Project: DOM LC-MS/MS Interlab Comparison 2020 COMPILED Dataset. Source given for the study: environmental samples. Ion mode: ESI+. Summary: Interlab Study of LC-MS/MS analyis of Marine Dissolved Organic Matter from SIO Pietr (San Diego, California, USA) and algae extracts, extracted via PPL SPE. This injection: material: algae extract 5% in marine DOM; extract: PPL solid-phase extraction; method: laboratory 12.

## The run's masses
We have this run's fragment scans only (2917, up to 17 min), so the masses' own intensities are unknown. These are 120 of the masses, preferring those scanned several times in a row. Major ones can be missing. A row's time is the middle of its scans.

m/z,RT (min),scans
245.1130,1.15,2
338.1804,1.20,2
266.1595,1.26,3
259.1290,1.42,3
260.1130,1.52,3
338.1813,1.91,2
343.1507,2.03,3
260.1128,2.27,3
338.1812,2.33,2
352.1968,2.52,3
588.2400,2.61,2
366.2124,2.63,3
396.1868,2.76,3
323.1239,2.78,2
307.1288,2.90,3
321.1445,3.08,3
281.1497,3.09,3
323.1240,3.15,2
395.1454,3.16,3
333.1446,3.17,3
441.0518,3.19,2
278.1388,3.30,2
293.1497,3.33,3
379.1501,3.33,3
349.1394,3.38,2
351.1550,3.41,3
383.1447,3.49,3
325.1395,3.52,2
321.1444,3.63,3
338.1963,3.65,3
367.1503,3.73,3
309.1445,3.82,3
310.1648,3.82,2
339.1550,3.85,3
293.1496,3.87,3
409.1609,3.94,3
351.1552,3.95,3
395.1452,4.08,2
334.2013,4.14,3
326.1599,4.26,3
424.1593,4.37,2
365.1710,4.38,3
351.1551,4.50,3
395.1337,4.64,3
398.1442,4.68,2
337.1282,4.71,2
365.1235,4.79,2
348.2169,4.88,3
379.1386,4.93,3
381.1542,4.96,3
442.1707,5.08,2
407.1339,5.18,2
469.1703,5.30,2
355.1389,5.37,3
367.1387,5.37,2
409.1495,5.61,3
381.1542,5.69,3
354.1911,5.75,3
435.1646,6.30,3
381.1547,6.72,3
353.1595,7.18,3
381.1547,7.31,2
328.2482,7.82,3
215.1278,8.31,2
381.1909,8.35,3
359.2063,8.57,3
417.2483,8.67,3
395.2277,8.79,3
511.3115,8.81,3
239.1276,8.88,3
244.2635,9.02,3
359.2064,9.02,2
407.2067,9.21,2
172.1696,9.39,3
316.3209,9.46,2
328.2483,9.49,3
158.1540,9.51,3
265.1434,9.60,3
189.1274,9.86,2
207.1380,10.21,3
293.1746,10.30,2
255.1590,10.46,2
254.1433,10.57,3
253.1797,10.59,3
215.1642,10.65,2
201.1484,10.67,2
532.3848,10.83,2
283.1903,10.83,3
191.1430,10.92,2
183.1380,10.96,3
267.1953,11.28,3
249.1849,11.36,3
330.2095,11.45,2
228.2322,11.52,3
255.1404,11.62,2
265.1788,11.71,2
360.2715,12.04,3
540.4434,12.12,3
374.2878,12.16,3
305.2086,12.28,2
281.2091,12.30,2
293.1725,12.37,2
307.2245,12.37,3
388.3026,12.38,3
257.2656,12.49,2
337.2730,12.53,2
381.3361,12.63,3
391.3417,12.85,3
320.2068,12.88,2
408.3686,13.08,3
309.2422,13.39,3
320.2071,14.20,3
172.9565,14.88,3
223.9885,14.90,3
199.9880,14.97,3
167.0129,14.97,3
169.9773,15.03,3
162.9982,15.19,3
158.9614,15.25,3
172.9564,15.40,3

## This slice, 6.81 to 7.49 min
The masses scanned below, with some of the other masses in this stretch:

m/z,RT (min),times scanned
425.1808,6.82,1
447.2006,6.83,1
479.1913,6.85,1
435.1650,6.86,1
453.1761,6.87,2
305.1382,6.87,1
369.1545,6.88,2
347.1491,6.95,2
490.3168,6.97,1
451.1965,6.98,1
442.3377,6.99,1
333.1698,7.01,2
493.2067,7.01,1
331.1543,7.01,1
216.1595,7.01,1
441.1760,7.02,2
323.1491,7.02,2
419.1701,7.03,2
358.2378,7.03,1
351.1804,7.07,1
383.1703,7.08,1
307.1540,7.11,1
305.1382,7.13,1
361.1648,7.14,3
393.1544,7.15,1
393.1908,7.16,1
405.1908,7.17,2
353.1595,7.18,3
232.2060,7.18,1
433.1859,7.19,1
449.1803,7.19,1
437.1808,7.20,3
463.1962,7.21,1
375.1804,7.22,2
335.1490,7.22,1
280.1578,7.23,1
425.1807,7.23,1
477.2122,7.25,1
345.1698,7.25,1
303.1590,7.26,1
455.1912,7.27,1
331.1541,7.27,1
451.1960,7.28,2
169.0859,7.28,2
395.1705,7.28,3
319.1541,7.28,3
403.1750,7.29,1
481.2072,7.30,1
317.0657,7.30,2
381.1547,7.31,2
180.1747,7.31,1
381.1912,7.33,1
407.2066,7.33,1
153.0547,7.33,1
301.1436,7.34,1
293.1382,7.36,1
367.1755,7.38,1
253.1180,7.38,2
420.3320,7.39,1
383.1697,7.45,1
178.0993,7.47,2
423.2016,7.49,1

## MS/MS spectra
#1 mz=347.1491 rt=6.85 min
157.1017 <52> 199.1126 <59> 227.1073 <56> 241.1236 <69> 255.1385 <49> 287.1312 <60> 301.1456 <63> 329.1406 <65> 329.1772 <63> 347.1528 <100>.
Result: C19H23O6+; most likely C19H22O6 as [M+H]+. No structure assigned. Estimated probability 0.70.
Fragment ions:
157.1017 = C12H13+
199.1126 = C14H15O+
227.1073 = C15H15O2+
241.1236 = C16H17O2+
301.1456 = C18H21O4+
329.1406 = C19H21O5+
347.1528 = precursor

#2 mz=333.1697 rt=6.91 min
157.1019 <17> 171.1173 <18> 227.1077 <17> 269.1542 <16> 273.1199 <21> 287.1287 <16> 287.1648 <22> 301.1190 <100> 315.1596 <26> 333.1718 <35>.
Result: Composition C19H25O5+; not identified further. Estimated probability 0.99.
Fragment ions:
157.1019 = C12H13+
171.1173 = C13H15+
227.1077 = C15H15O2+
333.1718 = precursor

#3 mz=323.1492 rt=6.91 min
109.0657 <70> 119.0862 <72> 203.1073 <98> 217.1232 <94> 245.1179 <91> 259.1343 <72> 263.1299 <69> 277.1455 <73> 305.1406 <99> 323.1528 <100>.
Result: C17H23O6+; most likely C17H22O6 as [M+H]+. No structure assigned. Estimated probability 0.90.
Fragment ions:
109.0657 = C7H9O+
119.0862 = C9H11+
203.1073 = C13H15O2+
217.1232 = C14H17O2+
259.1343 = C16H19O3+
263.1299 = C15H19O4+
277.1455 = C16H21O4+
305.1406 = C17H21O5+
323.1528 = precursor

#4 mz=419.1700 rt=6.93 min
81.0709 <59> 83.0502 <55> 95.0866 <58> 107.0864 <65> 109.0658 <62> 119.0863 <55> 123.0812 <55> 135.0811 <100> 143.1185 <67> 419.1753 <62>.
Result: Composition C22H27O8+; not identified further. Estimated probability 1.00.
Fragment ions:
81.0709 = C6H9+
83.0502 = C5H7O+
95.0866 = C7H11+
107.0864 = C8H11+
109.0658 = C7H9O+
119.0863 = C9H11+
419.1753 = precursor

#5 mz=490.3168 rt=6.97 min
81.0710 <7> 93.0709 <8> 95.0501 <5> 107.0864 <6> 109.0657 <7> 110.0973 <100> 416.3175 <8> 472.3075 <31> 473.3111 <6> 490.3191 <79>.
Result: Composition C28H44NO6+; not identified further. Estimated probability 1.00.
Candidates for C28H43NO6 [M+H]+, with the chance of each:
Borrelidin, CC1CC(C)CC(C)C(O)C(C#N)=CC=CCC(C2CCCC2C(=O)O)OC(=O)CC(O)C(C)C1, p=14%
other, p=86%
Fragment ions:
81.0710 = C6H9+
93.0709 = C7H9+
95.0501 = C6H7O+
107.0864 = C8H11+
109.0657 = C7H9O+
110.0973 = C7H12N+
490.3191 = precursor

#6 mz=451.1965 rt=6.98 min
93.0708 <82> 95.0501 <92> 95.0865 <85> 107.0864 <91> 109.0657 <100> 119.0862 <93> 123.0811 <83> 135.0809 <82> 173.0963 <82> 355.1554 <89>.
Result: Composition C23H31O9+; not identified further. Estimated probability 1.00.
Fragment ions:
93.0708 = C7H9+
95.0501 = C6H7O+
95.0865 = C7H11+
107.0864 = C8H11+
109.0657 = C7H9O+
119.0862 = C9H11+
173.0963 = C12H13O+
355.1554 = C21H23O5+

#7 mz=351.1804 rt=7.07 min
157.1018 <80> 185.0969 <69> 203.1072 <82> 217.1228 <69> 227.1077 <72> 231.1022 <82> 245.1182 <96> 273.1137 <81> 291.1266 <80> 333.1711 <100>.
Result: C19H27O6+; most likely C19H26O6 as [M+H]+. No structure assigned. Estimated probability 0.83.
Fragment ions:
157.1018 = C12H13+
185.0969 = C13H13O+
203.1072 = C13H15O2+
231.1022 = C14H15O3+
245.1182 = C15H17O3+
273.1137 = C16H17O4+
333.1711 = C19H25O5+

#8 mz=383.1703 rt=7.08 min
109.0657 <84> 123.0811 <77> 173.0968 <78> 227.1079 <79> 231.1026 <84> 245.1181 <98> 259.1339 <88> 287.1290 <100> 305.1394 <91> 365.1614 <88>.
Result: C19H27O8+; most likely C19H26O8 as [M+H]+. No structure assigned. Estimated probability 0.93.
Fragment ions:
109.0657 = C7H9O+
173.0968 = C12H13O+
231.1026 = C14H15O3+
245.1181 = C15H17O3+
259.1339 = C16H19O3+
287.1290 = C17H19O4+
365.1614 = C19H25O7+

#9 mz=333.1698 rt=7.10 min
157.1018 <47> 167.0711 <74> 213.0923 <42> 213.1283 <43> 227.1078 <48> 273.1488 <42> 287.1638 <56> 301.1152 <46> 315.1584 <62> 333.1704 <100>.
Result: Composition C19H25O5+; not identified further. Estimated probability 1.00.
Fragment ions:
157.1018 = C12H13+
167.0711 = C9H11O3+
213.0923 = C14H13O2+
213.1283 = C15H17O+
227.1078 = C15H15O2+
333.1704 = precursor

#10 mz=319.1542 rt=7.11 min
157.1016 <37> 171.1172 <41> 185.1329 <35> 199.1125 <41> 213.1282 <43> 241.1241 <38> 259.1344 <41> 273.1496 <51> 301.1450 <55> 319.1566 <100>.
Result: Composition C18H23O5+; not identified further. Estimated probability 1.00.
Fragment ions:
157.1016 = C12H13+
171.1172 = C13H15+
185.1329 = C14H17+
199.1125 = C14H15O+
213.1282 = C15H17O+
241.1241 = C16H17O2+
259.1344 = C16H19O3+
273.1496 = C17H21O3+
301.1450 = C18H21O4+
319.1566 = precursor

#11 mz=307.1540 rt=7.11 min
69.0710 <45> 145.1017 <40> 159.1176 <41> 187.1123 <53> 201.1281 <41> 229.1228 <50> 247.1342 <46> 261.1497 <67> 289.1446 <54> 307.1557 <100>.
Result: C17H23O5+; most likely C17H22O5 as [M+H]+. No structure assigned. Estimated probability 0.77.
Fragment ions:
69.0710 = C5H9+
159.1176 = C12H15+
187.1123 = C13H15O+
201.1281 = C14H17O+
247.1342 = C15H19O3+
261.1497 = C16H21O3+
289.1446 = C17H21O4+
307.1557 = precursor

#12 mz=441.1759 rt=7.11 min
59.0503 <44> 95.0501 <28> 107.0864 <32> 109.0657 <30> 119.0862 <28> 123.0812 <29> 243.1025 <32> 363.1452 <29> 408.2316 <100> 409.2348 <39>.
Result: C21H29O10+; most likely C21H28O10 as [M+H]+. No structure assigned. Estimated probability 0.83.
Fragment ions:
59.0503 = C3H7O+
95.0501 = C6H7O+
107.0864 = C8H11+
109.0657 = C7H9O+
119.0862 = C9H11+
243.1025 = C15H15O3+

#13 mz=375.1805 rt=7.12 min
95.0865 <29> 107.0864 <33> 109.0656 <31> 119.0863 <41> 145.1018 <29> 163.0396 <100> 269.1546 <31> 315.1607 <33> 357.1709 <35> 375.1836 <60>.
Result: Composition C21H27O6+; not identified further. Estimated probability 1.00.
Fragment ions:
95.0865 = C7H11+
107.0864 = C8H11+
109.0656 = C7H9O+
119.0863 = C9H11+
163.0396 = C9H7O3+
269.1546 = C18H21O2+
315.1607 = C19H23O4+
375.1836 = precursor

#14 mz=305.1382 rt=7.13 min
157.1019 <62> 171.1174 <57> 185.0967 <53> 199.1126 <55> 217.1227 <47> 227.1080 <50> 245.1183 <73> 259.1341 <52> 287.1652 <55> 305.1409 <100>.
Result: Composition C17H21O5+; not identified further. Estimated probability 1.00.
Fragment ions:
157.1019 = C12H13+
171.1174 = C13H15+
185.0967 = C13H13O+
199.1126 = C14H15O+
227.1080 = C15H15O2+
245.1183 = C15H17O3+
259.1341 = C16H19O3+
305.1409 = precursor

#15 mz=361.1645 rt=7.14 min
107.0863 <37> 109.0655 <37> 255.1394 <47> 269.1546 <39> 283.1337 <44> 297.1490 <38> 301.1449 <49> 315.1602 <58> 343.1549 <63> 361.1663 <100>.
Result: C20H25O6+; most likely C20H24O6 as [M+H]+. No structure assigned. Estimated probability 0.86.
Fragment ions:
107.0863 = C8H11+
109.0655 = C7H9O+
255.1394 = C17H19O2+
269.1546 = C18H21O2+
301.1449 = C18H21O4+
361.1663 = precursor

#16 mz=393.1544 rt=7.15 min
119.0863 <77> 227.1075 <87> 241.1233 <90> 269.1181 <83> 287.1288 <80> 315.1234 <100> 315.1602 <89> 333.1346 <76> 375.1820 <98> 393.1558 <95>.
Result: Composition C20H25O8+; not identified further. Estimated probability 0.91.
Fragment ions:
119.0863 = C9H11+
227.1075 = C15H15O2+
241.1233 = C16H17O2+
287.1288 = C17H19O4+
393.1558 = precursor

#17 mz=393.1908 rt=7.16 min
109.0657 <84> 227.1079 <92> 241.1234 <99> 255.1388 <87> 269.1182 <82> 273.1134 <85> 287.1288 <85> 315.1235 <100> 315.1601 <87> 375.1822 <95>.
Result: C21H29O7+; most likely C21H28O7 as [M+H]+. No structure assigned. Estimated probability 0.84.
Fragment ions:
109.0657 = C7H9O+
227.1079 = C15H15O2+
241.1234 = C16H17O2+
255.1388 = C17H19O2+
273.1134 = C16H17O4+
287.1288 = C17H19O4+
375.1822 = C21H27O6+

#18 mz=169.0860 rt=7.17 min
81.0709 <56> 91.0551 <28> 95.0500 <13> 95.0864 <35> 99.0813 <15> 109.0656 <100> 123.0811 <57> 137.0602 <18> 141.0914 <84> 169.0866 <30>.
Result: Composition C9H13O3+; not identified further. Estimated probability 1.00.
Fragment ions:
81.0709 = C6H9+
91.0551 = C7H7+
95.0500 = C6H7O+
95.0864 = C7H11+
99.0813 = C6H11O+
109.0656 = C7H9O+
137.0602 = C8H9O2+
141.0914 = C8H13O2+
169.0866 = precursor

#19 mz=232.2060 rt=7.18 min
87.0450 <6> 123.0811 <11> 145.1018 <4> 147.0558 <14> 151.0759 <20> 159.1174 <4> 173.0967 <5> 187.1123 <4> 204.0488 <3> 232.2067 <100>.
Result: Ion formula probably C16H26N+.

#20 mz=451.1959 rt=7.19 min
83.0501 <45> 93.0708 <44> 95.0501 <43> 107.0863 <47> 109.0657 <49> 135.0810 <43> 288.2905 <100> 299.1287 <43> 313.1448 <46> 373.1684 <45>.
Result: C23H31O9+; most likely C23H30O9 as [M+H]+. No structure assigned. Estimated probability 0.92.
Fragment ions:
83.0501 = C5H7O+
93.0708 = C7H9+
95.0501 = C6H7O+
107.0863 = C8H11+
109.0657 = C7H9O+
313.1448 = C19H21O4+

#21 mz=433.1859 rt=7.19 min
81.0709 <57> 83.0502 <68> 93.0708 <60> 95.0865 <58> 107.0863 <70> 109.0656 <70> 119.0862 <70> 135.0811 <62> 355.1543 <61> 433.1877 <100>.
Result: Composition C23H29O8+; not identified further. Estimated probability 0.99.
Fragment ions:
81.0709 = C6H9+
83.0502 = C5H7O+
93.0708 = C7H9+
95.0865 = C7H11+
107.0863 = C8H11+
109.0656 = C7H9O+
119.0862 = C9H11+
433.1877 = precursor

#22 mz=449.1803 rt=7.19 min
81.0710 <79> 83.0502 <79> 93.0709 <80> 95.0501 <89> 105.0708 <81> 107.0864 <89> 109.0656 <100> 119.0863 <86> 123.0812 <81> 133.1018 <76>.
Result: C23H29O9+; most likely C23H28O9 as [M+H]+. No structure assigned. Estimated probability 0.83.
Fragment ions:
81.0710 = C6H9+
83.0502 = C5H7O+
93.0709 = C7H9+
95.0501 = C6H7O+
105.0708 = C8H9+
107.0864 = C8H11+
109.0656 = C7H9O+
119.0863 = C9H11+

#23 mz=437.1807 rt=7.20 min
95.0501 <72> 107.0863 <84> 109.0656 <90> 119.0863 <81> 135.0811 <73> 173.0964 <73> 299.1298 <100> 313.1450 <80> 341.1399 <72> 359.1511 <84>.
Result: C22H29O9+; most likely C22H28O9 as [M+H]+. No structure assigned. Estimated probability 0.84.
Fragment ions:
95.0501 = C6H7O+
107.0863 = C8H11+
109.0656 = C7H9O+
119.0863 = C9H11+
173.0964 = C12H13O+
299.1298 = C18H19O4+
313.1450 = C19H21O4+
341.1399 = C20H21O5+
359.1511 = C20H23O6+

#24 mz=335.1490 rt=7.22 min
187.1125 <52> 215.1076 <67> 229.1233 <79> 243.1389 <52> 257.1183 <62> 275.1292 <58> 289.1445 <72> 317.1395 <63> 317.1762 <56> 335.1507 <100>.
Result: Composition C18H23O6+; not identified further. Estimated probability 1.00.
Fragment ions:
187.1125 = C13H15O+
215.1076 = C14H15O2+
229.1233 = C15H17O2+
243.1389 = C16H19O2+
257.1183 = C16H17O3+
275.1292 = C16H19O4+
289.1445 = C17H21O4+
335.1507 = precursor

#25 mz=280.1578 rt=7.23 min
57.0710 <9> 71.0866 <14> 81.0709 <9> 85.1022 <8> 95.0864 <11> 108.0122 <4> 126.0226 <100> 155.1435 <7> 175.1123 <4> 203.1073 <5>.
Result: C12H26NO4S+; most likely C12H25NO4S as [M+H]+. No structure assigned. Estimated probability 0.93.
Fragment ions:
57.0710 = C4H9+
71.0866 = C5H11+
81.0709 = C6H9+
85.1022 = C6H13+
95.0864 = C7H11+
108.0122 = C2H6NO2S+
126.0226 = C2H8NO3S+
155.1435 = C10H19O+
175.1123 = C12H15O+

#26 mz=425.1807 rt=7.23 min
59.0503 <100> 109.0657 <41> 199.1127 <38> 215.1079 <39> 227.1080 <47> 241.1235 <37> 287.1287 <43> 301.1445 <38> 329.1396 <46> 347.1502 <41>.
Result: C21H29O9+; most likely C21H28O9 as [M+H]+. No structure assigned. Estimated probability 0.94.
Fragment ions:
59.0503 = C3H7O+
109.0657 = C7H9O+
199.1127 = C14H15O+
215.1079 = C14H15O2+
227.1080 = C15H15O2+
241.1235 = C16H17O2+

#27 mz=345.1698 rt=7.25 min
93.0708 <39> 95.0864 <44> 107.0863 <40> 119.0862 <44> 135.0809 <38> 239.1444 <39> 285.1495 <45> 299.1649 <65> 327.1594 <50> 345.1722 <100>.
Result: Composition C20H25O5+; not identified further. Estimated probability 1.00.
Fragment ions:
93.0708 = C7H9+
95.0864 = C7H11+
107.0863 = C8H11+
119.0862 = C9H11+
239.1444 = C17H19O+
345.1722 = precursor

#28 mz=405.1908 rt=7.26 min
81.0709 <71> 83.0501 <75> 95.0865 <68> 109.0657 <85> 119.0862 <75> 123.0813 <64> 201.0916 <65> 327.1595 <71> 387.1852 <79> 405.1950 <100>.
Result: C22H29O7+; most likely C22H28O7 as [M+H]+. No structure assigned. Estimated probability 0.83.
Fragment ions:
81.0709 = C6H9+
83.0501 = C5H7O+
95.0865 = C7H11+
109.0657 = C7H9O+
119.0862 = C9H11+
201.0916 = C13H13O2+
405.1950 = precursor

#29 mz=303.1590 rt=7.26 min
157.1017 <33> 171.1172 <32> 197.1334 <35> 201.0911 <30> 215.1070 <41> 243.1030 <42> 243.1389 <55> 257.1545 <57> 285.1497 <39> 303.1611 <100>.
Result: Composition C18H23O4+; not identified further. Estimated probability 0.99.
Fragment ions:
157.1017 = C12H13+
171.1172 = C13H15+
197.1334 = C15H17+
243.1030 = C15H15O3+
243.1389 = C16H19O2+
257.1545 = C17H21O2+
285.1497 = C18H21O3+
303.1611 = precursor

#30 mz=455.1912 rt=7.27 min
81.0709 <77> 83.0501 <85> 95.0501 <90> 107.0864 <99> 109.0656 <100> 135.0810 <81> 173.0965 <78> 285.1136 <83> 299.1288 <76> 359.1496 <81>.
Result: C22H31O10+; most likely C22H30O10 as [M+H]+. No structure assigned. Estimated probability 0.83.
Fragment ions:
81.0709 = C6H9+
83.0501 = C5H7O+
95.0501 = C6H7O+
107.0864 = C8H11+
109.0656 = C7H9O+
173.0965 = C12H13O+

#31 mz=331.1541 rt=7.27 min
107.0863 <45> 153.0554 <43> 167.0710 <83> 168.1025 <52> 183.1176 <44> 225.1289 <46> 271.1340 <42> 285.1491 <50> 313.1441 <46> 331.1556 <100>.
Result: Composition C19H23O5+; not identified further. Estimated probability 1.00.
Fragment ions:
107.0863 = C8H11+
153.0554 = C8H9O3+
167.0710 = C9H11O3+
183.1176 = C14H15+
225.1289 = C16H17O+
271.1340 = C17H19O3+
331.1556 = precursor

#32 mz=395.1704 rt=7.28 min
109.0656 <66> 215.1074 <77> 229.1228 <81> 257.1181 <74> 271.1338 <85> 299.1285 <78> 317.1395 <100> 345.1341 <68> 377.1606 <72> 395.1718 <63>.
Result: C20H27O8+; most likely C20H26O8 as [M+H]+. No structure assigned. Estimated probability 0.93.
Fragment ions:
109.0656 = C7H9O+
215.1074 = C14H15O2+
257.1181 = C16H17O3+
395.1718 = precursor

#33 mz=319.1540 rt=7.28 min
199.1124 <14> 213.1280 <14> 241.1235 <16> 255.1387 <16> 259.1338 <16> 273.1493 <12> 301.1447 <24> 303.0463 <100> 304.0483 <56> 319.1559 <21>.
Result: C18H23O5+; most likely C18H22O5 as [M+H]+. No structure assigned.

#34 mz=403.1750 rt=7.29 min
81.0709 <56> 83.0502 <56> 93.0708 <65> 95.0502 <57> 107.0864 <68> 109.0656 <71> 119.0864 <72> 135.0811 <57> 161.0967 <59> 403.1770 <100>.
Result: Composition C22H27O7+; not identified further. Estimated probability 1.00.
Fragment ions:
81.0709 = C6H9+
83.0502 = C5H7O+
93.0708 = C7H9+
95.0502 = C6H7O+
107.0864 = C8H11+
109.0656 = C7H9O+
119.0864 = C9H11+
161.0967 = C11H13O+
403.1770 = precursor

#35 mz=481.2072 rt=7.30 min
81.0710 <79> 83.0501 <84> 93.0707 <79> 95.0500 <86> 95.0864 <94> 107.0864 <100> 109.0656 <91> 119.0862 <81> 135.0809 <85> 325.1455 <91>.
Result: Composition C24H33O10+; not identified further. Another ion of the same compound would help confirm this. Estimated probability 0.93.
Fragment ions:
81.0710 = C6H9+
83.0501 = C5H7O+
93.0707 = C7H9+
95.0500 = C6H7O+
95.0864 = C7H11+
107.0864 = C8H11+
109.0656 = C7H9O+
119.0862 = C9H11+

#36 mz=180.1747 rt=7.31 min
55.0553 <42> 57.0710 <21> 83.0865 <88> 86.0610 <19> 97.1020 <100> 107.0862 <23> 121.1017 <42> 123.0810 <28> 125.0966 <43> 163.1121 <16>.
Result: C12H22N+; most likely C12H21N as [M+H]+. No structure assigned. Estimated probability 0.79.
Candidates for C12H21N [M+H]+, with the chance of each:
tricyclo[4.3.3.01,6]dodecan-8-amine, NC1CC23CCCCC2(CCC3)C1, p=7%
rimantadine, CC(N)C12CC3CC(CC(C3)C1)C2, p=4%
other, p=89%
Fragment ions:
55.0553 = C4H7+
57.0710 = C4H9+
83.0865 = C6H11+
97.1020 = C7H13+
107.0862 = C8H11+

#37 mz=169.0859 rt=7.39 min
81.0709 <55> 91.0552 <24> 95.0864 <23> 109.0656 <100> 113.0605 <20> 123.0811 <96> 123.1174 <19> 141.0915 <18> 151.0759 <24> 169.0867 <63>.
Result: Composition C9H13O3+; not identified further. Estimated probability 1.00.
Candidates for C9H12O3 [M+H]+, with the chance of each:
3-methyl-2-(3-oxobutyl)-2H-furan-5-one, CC(=O)CCC1OC(=O)C=C1C, p=18%
Epoxyoxophorone, CC1(C)CC(=O)C2OC2(C)C1=O, p=4%
2-(3-oxobutyl)cyclopentane-1,3-dione, CC(=O)CCC1C(=O)CCC1=O, p=3%
CC(=O)CCC1=C(C)COC1=O (in silico), p=3%
other, p=72%
Fragment ions:
81.0709 = C6H9+
91.0552 = C7H7+
95.0864 = C7H11+
109.0656 = C7H9O+
113.0605 = C6H9O2+
141.0915 = C8H13O2+
151.0759 = C9H11O2+
169.0867 = precursor

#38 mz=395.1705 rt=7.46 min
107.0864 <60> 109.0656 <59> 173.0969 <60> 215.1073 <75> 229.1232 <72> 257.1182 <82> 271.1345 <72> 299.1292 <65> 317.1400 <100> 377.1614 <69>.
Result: C20H27O8+; most likely C20H26O8 as [M+H]+. No structure assigned. Estimated probability 0.95.
Fragment ions:
107.0864 = C8H11+
109.0656 = C7H9O+
173.0969 = C12H13O+
215.1073 = C14H15O2+
229.1232 = C15H17O2+
257.1182 = C16H17O3+
271.1345 = C17H19O3+
299.1292 = C18H19O4+
317.1400 = C18H21O5+
377.1614 = C20H25O7+

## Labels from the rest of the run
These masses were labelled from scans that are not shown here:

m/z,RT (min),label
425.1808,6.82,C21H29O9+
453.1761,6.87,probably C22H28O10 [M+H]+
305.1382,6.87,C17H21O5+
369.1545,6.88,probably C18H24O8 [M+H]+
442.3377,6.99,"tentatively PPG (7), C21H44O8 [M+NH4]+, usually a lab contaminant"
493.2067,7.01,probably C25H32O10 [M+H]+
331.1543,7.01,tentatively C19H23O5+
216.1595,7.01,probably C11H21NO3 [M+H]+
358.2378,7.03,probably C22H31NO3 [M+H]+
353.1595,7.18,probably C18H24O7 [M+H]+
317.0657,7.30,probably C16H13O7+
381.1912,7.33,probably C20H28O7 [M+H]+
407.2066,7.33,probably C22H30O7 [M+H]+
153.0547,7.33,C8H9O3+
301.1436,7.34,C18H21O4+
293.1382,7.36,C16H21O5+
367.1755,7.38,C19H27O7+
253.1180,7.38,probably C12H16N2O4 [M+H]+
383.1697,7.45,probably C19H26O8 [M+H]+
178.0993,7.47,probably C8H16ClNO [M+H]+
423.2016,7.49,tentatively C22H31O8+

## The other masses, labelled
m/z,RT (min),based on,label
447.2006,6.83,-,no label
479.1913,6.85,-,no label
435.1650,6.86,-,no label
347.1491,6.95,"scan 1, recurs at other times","probably C19H22O6 [M+H]+ (perhaps background, or a peak's tail)"
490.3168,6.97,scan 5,C28H44NO6+
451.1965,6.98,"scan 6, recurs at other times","C23H31O9+ (perhaps background, or a peak's tail)"
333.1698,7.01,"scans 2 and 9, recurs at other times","C19H25O5+ (perhaps background, or a peak's tail)"
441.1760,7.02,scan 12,probably C21H28O10 [M+H]+
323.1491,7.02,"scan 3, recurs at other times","probably C17H22O6 [M+H]+ (perhaps background, or a peak's tail)"
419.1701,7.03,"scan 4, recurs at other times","C22H27O8+ (perhaps background, or a peak's tail)"
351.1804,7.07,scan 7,probably C19H26O6 [M+H]+
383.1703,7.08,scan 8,probably C19H26O8 [M+H]+
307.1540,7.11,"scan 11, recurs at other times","probably C17H22O5 [M+H]+ (perhaps background, or a peak's tail)"
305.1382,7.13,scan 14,C17H21O5+
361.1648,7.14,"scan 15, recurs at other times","probably C20H24O6 [M+H]+ (perhaps background, or a peak's tail)"
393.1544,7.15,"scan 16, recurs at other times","C20H25O8+ (perhaps background, or a peak's tail)"
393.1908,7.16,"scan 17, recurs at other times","probably C21H28O7 [M+H]+ (perhaps background, or a peak's tail)"
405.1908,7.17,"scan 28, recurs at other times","probably C22H28O7 [M+H]+ (perhaps background, or a peak's tail)"
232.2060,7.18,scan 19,tentatively C16H26N+
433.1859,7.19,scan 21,C23H29O8+
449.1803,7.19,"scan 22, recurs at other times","probably C23H28O9 [M+H]+ (perhaps background, or a peak's tail)"
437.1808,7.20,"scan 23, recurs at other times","probably C22H28O9 [M+H]+ (perhaps background, or a peak's tail)"
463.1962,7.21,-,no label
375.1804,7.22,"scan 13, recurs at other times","C21H27O6+ (perhaps background, or a peak's tail)"
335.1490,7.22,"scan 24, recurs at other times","C18H23O6+ (perhaps background, or a peak's tail)"
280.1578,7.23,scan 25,probably C12H25NO4S [M+H]+
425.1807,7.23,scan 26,probably C21H28O9 [M+H]+
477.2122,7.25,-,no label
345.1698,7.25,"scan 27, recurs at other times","C20H25O5+ (perhaps background, or a peak's tail)"
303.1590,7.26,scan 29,C18H23O4+
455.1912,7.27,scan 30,probably C22H30O10 [M+H]+
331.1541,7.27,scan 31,C19H23O5+
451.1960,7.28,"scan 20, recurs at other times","probably C23H30O9 [M+H]+ (perhaps background, or a peak's tail)"
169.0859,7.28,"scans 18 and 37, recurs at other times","C9H13O3+ (perhaps background, or a peak's tail)"
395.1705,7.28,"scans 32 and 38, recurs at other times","probably C20H26O8 [M+H]+ (perhaps background, or a peak's tail)"
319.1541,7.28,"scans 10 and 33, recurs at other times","probably C18H22O5 [M+H]+ (perhaps background, or a peak's tail)"
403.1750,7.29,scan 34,C22H27O7+
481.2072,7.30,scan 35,probably C24H33O10+
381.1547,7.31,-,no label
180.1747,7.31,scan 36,probably C12H21N [M+H]+
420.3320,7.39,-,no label